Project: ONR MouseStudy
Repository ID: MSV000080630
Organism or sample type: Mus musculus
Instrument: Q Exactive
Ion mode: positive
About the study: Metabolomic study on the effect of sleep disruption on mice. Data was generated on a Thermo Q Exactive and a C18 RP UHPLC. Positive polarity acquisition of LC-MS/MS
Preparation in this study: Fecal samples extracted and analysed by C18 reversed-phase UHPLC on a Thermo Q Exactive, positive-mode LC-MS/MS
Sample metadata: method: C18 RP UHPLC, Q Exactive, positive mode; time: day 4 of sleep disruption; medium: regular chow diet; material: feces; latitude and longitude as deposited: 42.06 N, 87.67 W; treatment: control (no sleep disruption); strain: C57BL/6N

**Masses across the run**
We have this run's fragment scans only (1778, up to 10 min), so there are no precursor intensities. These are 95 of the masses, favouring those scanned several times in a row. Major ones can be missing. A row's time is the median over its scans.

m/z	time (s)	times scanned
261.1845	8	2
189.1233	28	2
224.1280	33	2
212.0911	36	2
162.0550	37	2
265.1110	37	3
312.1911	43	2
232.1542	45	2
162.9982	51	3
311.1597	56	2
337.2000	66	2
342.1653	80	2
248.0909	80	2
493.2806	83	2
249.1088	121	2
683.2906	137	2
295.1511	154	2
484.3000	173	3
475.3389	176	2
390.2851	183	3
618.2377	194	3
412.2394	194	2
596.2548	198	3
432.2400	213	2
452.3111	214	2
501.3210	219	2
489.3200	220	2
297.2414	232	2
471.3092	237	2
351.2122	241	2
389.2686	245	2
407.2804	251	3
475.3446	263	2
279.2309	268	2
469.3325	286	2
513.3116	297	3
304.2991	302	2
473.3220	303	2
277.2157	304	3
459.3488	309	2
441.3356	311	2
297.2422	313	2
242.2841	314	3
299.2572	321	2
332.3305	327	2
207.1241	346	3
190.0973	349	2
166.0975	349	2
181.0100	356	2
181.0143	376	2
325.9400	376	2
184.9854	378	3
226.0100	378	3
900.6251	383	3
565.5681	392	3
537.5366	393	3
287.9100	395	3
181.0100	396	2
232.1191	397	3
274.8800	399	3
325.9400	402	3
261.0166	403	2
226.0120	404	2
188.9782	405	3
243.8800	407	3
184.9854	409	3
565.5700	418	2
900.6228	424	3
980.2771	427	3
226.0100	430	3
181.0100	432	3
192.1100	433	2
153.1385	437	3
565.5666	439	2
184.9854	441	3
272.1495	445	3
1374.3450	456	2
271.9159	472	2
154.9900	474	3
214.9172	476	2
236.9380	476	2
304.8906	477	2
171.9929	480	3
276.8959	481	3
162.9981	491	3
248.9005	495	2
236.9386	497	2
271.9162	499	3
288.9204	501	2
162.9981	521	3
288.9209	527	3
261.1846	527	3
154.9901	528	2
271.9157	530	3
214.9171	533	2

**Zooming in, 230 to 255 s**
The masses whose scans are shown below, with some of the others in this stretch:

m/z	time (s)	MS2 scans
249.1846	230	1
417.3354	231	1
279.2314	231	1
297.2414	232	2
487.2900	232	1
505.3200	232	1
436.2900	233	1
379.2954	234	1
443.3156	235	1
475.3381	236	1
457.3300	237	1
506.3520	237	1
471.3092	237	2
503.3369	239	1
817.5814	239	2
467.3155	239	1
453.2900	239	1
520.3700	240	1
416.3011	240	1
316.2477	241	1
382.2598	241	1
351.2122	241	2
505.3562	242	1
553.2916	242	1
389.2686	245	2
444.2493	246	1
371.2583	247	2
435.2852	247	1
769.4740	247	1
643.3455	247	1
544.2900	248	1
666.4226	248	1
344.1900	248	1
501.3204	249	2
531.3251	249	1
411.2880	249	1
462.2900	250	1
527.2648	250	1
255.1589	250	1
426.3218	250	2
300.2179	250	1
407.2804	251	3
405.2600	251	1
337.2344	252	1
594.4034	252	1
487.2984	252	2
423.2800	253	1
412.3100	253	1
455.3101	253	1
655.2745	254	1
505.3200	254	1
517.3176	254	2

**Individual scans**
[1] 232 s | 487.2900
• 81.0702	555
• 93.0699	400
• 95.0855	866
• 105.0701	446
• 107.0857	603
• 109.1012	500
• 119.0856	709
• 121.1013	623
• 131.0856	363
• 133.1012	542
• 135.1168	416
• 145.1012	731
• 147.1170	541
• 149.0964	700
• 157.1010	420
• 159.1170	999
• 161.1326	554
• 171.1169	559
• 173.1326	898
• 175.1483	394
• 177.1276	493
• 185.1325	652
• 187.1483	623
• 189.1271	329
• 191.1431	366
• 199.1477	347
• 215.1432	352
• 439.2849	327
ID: Formula C25H42O9 ([M+H]+), rings plus double bonds: 5. No structure assigned.

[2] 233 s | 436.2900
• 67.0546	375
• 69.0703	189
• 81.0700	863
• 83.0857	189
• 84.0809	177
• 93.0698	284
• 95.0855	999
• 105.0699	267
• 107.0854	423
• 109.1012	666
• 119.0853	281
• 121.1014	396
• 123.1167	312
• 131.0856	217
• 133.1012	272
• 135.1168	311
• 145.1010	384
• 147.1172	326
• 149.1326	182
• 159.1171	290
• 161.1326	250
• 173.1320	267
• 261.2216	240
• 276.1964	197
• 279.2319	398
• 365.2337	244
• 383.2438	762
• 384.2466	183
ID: C21H42NO8+; most likely C21H38O8 as [M+NH4]+. No structure assigned.

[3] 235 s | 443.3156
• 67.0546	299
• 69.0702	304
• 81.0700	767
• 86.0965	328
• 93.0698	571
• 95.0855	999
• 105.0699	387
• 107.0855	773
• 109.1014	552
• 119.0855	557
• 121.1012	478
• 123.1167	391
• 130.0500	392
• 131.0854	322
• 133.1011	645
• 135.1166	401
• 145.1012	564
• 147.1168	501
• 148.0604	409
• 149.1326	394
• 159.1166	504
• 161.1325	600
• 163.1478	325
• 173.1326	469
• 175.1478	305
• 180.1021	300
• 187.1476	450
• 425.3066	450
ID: Mass differences fit H2O to 425.3066. Fragments with one fitting formula: 161.1325 C12H17+, 133.1011 C10H13+, 107.0855 C8H11+, 95.0855 C7H11+, 81.0700 C6H9+.

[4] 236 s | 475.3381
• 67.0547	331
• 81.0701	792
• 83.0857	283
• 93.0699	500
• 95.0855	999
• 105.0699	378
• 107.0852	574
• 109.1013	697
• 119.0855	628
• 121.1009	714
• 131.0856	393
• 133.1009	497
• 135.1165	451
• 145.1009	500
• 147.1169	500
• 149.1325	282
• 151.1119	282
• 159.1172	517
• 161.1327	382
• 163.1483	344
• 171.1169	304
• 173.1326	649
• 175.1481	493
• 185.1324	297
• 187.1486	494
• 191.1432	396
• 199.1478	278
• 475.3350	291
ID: Best ion formula, uncertain: C29H47O5+.

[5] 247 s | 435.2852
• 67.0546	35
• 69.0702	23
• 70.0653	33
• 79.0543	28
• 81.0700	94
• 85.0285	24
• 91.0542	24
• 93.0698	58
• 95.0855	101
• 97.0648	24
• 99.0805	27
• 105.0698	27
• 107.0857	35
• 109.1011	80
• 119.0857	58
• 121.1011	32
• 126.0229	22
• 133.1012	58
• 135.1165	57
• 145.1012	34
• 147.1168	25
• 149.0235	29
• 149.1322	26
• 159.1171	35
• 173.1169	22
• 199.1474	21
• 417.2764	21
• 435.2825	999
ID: Ranked ion formulas (unconfirmed): C24H39N2O5+ 0.50. Mass differences fit H2O to 417.2764. Fragments with one fitting formula: 133.1012 C10H13+, 109.1011 C8H13+, 95.0855 C7H11+, 93.0698 C7H9+, 81.0700 C6H9+.

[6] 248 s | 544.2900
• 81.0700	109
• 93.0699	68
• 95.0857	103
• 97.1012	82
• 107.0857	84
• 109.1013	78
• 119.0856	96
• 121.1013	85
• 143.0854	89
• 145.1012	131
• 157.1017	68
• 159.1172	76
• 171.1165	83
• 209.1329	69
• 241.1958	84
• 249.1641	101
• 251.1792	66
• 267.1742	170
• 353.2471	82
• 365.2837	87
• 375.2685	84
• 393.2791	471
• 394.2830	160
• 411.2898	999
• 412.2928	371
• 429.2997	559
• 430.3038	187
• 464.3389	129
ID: The ion is C27H46NO8S+. Class: Steroids and steroid derivatives.

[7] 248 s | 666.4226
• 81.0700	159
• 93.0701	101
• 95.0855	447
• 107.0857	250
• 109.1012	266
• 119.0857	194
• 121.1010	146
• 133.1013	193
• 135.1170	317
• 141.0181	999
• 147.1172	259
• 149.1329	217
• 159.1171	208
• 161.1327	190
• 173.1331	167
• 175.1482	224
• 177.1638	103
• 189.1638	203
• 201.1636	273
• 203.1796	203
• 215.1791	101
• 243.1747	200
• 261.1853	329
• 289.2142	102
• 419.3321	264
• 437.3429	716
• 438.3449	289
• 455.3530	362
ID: The ion is C36H60NO10+.

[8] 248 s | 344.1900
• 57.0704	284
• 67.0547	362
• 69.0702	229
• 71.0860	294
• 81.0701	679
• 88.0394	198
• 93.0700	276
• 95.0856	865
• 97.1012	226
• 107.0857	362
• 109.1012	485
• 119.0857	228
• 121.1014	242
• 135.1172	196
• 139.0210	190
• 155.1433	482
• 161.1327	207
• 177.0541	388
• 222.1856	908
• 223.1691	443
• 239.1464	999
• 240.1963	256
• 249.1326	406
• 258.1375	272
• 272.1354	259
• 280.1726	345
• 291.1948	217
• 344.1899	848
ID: C17H30NO4S+; most likely C17H29NO4S as [M+H]+. No structure assigned.

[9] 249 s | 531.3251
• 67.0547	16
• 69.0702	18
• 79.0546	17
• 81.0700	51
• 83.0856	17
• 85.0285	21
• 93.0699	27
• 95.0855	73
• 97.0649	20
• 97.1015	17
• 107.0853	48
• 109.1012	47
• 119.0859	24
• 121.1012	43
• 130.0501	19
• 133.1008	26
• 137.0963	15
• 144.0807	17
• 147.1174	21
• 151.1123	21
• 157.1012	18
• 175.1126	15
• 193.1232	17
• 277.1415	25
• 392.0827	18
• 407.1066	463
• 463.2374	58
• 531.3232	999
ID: Fragments with one fitting formula: 109.1012 C8H13+, 107.0853 C8H11+, 95.0855 C7H11+, 93.0699 C7H9+, 81.0700 C6H9+.

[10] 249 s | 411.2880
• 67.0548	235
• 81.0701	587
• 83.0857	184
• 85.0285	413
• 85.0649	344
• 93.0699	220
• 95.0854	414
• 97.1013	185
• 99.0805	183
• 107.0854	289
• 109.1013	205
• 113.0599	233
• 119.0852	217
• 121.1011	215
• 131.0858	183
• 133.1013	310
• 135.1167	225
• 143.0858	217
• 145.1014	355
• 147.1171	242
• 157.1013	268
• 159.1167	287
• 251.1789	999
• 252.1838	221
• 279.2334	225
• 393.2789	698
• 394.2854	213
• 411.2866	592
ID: The ion is C27H39O3+.

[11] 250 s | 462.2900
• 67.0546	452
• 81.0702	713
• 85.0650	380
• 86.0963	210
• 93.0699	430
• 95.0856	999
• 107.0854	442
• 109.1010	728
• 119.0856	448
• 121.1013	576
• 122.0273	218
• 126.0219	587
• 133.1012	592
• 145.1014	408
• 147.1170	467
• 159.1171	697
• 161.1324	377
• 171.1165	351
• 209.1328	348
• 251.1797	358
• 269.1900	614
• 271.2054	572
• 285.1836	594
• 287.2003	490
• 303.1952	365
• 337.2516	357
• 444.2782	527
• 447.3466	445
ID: Mass differences fit H2O to 444.2782. Fragments with one fitting formula: 159.1171 C12H15+, 133.1012 C10H13+, 109.1010 C8H13+, 95.0856 C7H11+, 81.0702 C6H9+.

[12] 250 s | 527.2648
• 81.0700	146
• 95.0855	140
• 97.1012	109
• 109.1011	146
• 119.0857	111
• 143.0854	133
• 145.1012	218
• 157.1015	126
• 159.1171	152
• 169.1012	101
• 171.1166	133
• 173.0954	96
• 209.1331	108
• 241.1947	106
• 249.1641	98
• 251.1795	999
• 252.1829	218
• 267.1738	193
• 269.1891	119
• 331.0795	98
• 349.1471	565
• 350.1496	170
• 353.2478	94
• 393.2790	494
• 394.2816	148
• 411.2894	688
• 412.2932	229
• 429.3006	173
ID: Best ion formula, uncertain: C27H43O8S+. Another ion of the same compound would help confirm this.

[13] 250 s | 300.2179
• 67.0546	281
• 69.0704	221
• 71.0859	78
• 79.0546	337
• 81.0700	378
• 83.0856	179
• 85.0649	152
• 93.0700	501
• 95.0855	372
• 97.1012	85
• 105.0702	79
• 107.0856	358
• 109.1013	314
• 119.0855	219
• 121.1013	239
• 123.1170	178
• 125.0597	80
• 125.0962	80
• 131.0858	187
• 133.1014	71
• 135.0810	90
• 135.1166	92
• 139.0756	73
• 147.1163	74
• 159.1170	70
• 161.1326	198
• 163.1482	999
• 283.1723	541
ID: C16H30NO4+; most likely C16H26O4 as [M+NH4]+. No structure assigned. This scan alone may not settle the call.

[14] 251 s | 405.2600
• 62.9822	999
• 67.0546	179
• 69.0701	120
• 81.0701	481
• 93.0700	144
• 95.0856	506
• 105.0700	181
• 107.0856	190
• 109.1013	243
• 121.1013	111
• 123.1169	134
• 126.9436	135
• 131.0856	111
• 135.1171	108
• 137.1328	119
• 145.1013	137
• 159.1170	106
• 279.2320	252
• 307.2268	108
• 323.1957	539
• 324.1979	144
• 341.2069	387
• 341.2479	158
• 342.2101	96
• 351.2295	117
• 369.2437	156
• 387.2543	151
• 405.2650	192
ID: The ion is C24H37O5+. Class: Steroids and steroid derivatives.

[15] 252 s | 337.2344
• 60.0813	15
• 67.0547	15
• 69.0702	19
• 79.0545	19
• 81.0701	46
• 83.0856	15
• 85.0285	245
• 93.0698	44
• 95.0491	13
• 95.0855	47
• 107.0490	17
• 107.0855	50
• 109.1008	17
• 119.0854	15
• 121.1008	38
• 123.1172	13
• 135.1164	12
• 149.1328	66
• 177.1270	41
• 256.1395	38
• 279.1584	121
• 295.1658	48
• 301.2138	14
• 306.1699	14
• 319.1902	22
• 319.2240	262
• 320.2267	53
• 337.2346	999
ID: C18H34NaO4+; most likely C18H34O4 as [M+Na]+. No structure assigned. This scan alone may not settle the call.

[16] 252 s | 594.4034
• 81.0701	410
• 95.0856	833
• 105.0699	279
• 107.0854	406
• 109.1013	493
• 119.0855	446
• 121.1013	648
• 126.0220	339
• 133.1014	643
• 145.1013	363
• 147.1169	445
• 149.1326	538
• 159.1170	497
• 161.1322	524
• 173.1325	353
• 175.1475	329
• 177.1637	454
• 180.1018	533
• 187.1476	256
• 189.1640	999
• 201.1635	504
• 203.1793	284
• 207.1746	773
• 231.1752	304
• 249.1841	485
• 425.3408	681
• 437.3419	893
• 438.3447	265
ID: Best ion formula, uncertain: C33H56NO8+. This scan alone may not settle the call.

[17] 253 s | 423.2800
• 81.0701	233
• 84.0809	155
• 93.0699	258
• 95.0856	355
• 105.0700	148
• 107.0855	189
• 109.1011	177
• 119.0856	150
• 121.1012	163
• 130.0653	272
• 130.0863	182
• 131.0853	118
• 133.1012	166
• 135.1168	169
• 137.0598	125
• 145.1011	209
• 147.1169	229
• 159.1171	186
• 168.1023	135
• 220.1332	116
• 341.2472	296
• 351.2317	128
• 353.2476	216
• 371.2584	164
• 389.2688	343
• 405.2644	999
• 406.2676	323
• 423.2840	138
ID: Fragments with one fitting formula: 147.1169 C11H15+, 130.0653 C9H8N+, 95.0856 C7H11+, 93.0699 C7H9+, 81.0701 C6H9+.

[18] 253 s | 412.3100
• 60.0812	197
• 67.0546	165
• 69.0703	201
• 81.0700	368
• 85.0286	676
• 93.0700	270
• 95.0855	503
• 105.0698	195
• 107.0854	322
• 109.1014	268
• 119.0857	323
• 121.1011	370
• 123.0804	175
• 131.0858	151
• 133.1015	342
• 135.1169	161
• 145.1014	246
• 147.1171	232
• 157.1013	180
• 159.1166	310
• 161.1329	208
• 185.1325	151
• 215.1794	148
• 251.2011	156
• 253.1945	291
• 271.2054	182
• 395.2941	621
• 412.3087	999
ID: Fragments with one fitting formula: 133.1015 C10H13+, 119.0857 C9H11+, 95.0855 C7H11+, 85.0286 C4H5O2+, 81.0700 C6H9+.

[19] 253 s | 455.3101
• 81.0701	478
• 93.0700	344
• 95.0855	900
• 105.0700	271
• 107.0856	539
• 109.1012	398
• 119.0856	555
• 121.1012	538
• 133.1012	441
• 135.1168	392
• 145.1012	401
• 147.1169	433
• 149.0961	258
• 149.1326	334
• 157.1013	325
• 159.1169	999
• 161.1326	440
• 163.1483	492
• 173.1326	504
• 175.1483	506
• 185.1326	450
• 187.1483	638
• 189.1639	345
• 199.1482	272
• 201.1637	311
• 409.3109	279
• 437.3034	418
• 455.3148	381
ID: Ranked ion formulas (unconfirmed): C24H43N2O6+ 0.61. The first would be C24H42N2O6 as [M+H]+. Fragments with one fitting formula: 173.1326 C13H17+, 159.1169 C12H15+, 119.0856 C9H11+, 107.0856 C8H11+, 95.0855 C7H11+.

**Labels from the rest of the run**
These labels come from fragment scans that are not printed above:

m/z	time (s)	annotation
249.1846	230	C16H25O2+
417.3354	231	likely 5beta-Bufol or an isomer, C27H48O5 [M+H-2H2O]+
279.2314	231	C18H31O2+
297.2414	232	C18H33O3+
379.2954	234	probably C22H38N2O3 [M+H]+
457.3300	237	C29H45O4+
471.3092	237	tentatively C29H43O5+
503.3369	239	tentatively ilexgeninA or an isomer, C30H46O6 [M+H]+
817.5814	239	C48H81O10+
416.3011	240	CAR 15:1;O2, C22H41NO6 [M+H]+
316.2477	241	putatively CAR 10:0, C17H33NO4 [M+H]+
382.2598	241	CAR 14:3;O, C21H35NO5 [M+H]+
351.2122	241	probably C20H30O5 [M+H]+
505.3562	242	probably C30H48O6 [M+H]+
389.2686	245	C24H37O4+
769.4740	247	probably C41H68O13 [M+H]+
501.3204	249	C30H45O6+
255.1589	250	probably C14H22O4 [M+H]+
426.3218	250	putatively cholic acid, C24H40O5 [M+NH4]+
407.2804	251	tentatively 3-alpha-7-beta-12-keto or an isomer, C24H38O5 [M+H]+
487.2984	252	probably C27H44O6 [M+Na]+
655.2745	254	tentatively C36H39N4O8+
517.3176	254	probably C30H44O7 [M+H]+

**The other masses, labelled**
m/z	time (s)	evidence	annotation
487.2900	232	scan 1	probably C25H42O9 [M+H]+
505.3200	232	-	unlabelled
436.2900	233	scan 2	probably C21H38O8 [M+NH4]+
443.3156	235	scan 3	unlabelled
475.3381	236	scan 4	tentatively C29H47O5+
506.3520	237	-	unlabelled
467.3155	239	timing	probably [M+H-2H2O]+ of the molecule that gives 503.3369 (tentatively ilexgeninA or an isomer)
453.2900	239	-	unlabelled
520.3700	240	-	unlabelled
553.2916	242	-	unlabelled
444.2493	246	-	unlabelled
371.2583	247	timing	probably [M+H-2H2O]+ of the molecule that gives 407.2804 (tentatively 3-alpha-7-beta-12-keto or an isomer)
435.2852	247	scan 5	unlabelled
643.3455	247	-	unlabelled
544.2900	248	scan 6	C27H46NO8S+
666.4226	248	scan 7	C36H60NO10+
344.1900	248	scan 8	probably C17H29NO4S [M+H]+
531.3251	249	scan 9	unlabelled
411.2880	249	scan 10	C27H39O3+
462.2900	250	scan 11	unlabelled
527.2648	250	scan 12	tentatively C27H43O8S+
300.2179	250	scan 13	probably C16H26O4 [M+NH4]+
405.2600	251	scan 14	C24H37O5+
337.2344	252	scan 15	probably C18H34O4 [M+Na]+
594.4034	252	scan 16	tentatively C33H56NO8+
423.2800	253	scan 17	unlabelled
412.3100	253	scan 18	unlabelled
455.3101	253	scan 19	unlabelled
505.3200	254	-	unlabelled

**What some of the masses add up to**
- At 239 s, 2 masses probably come from one molecule, tentatively ilexgeninA or an isomer (C30H46O6): 503.3369 [M+H]+ and 467.3155 [M+H-2H2O]+.
- At 251 s, 2 masses probably come from one molecule, tentatively 3-alpha-7-beta-12-keto or an isomer (C24H38O5): 407.2804 [M+H]+ and 371.2583 [M+H-2H2O]+.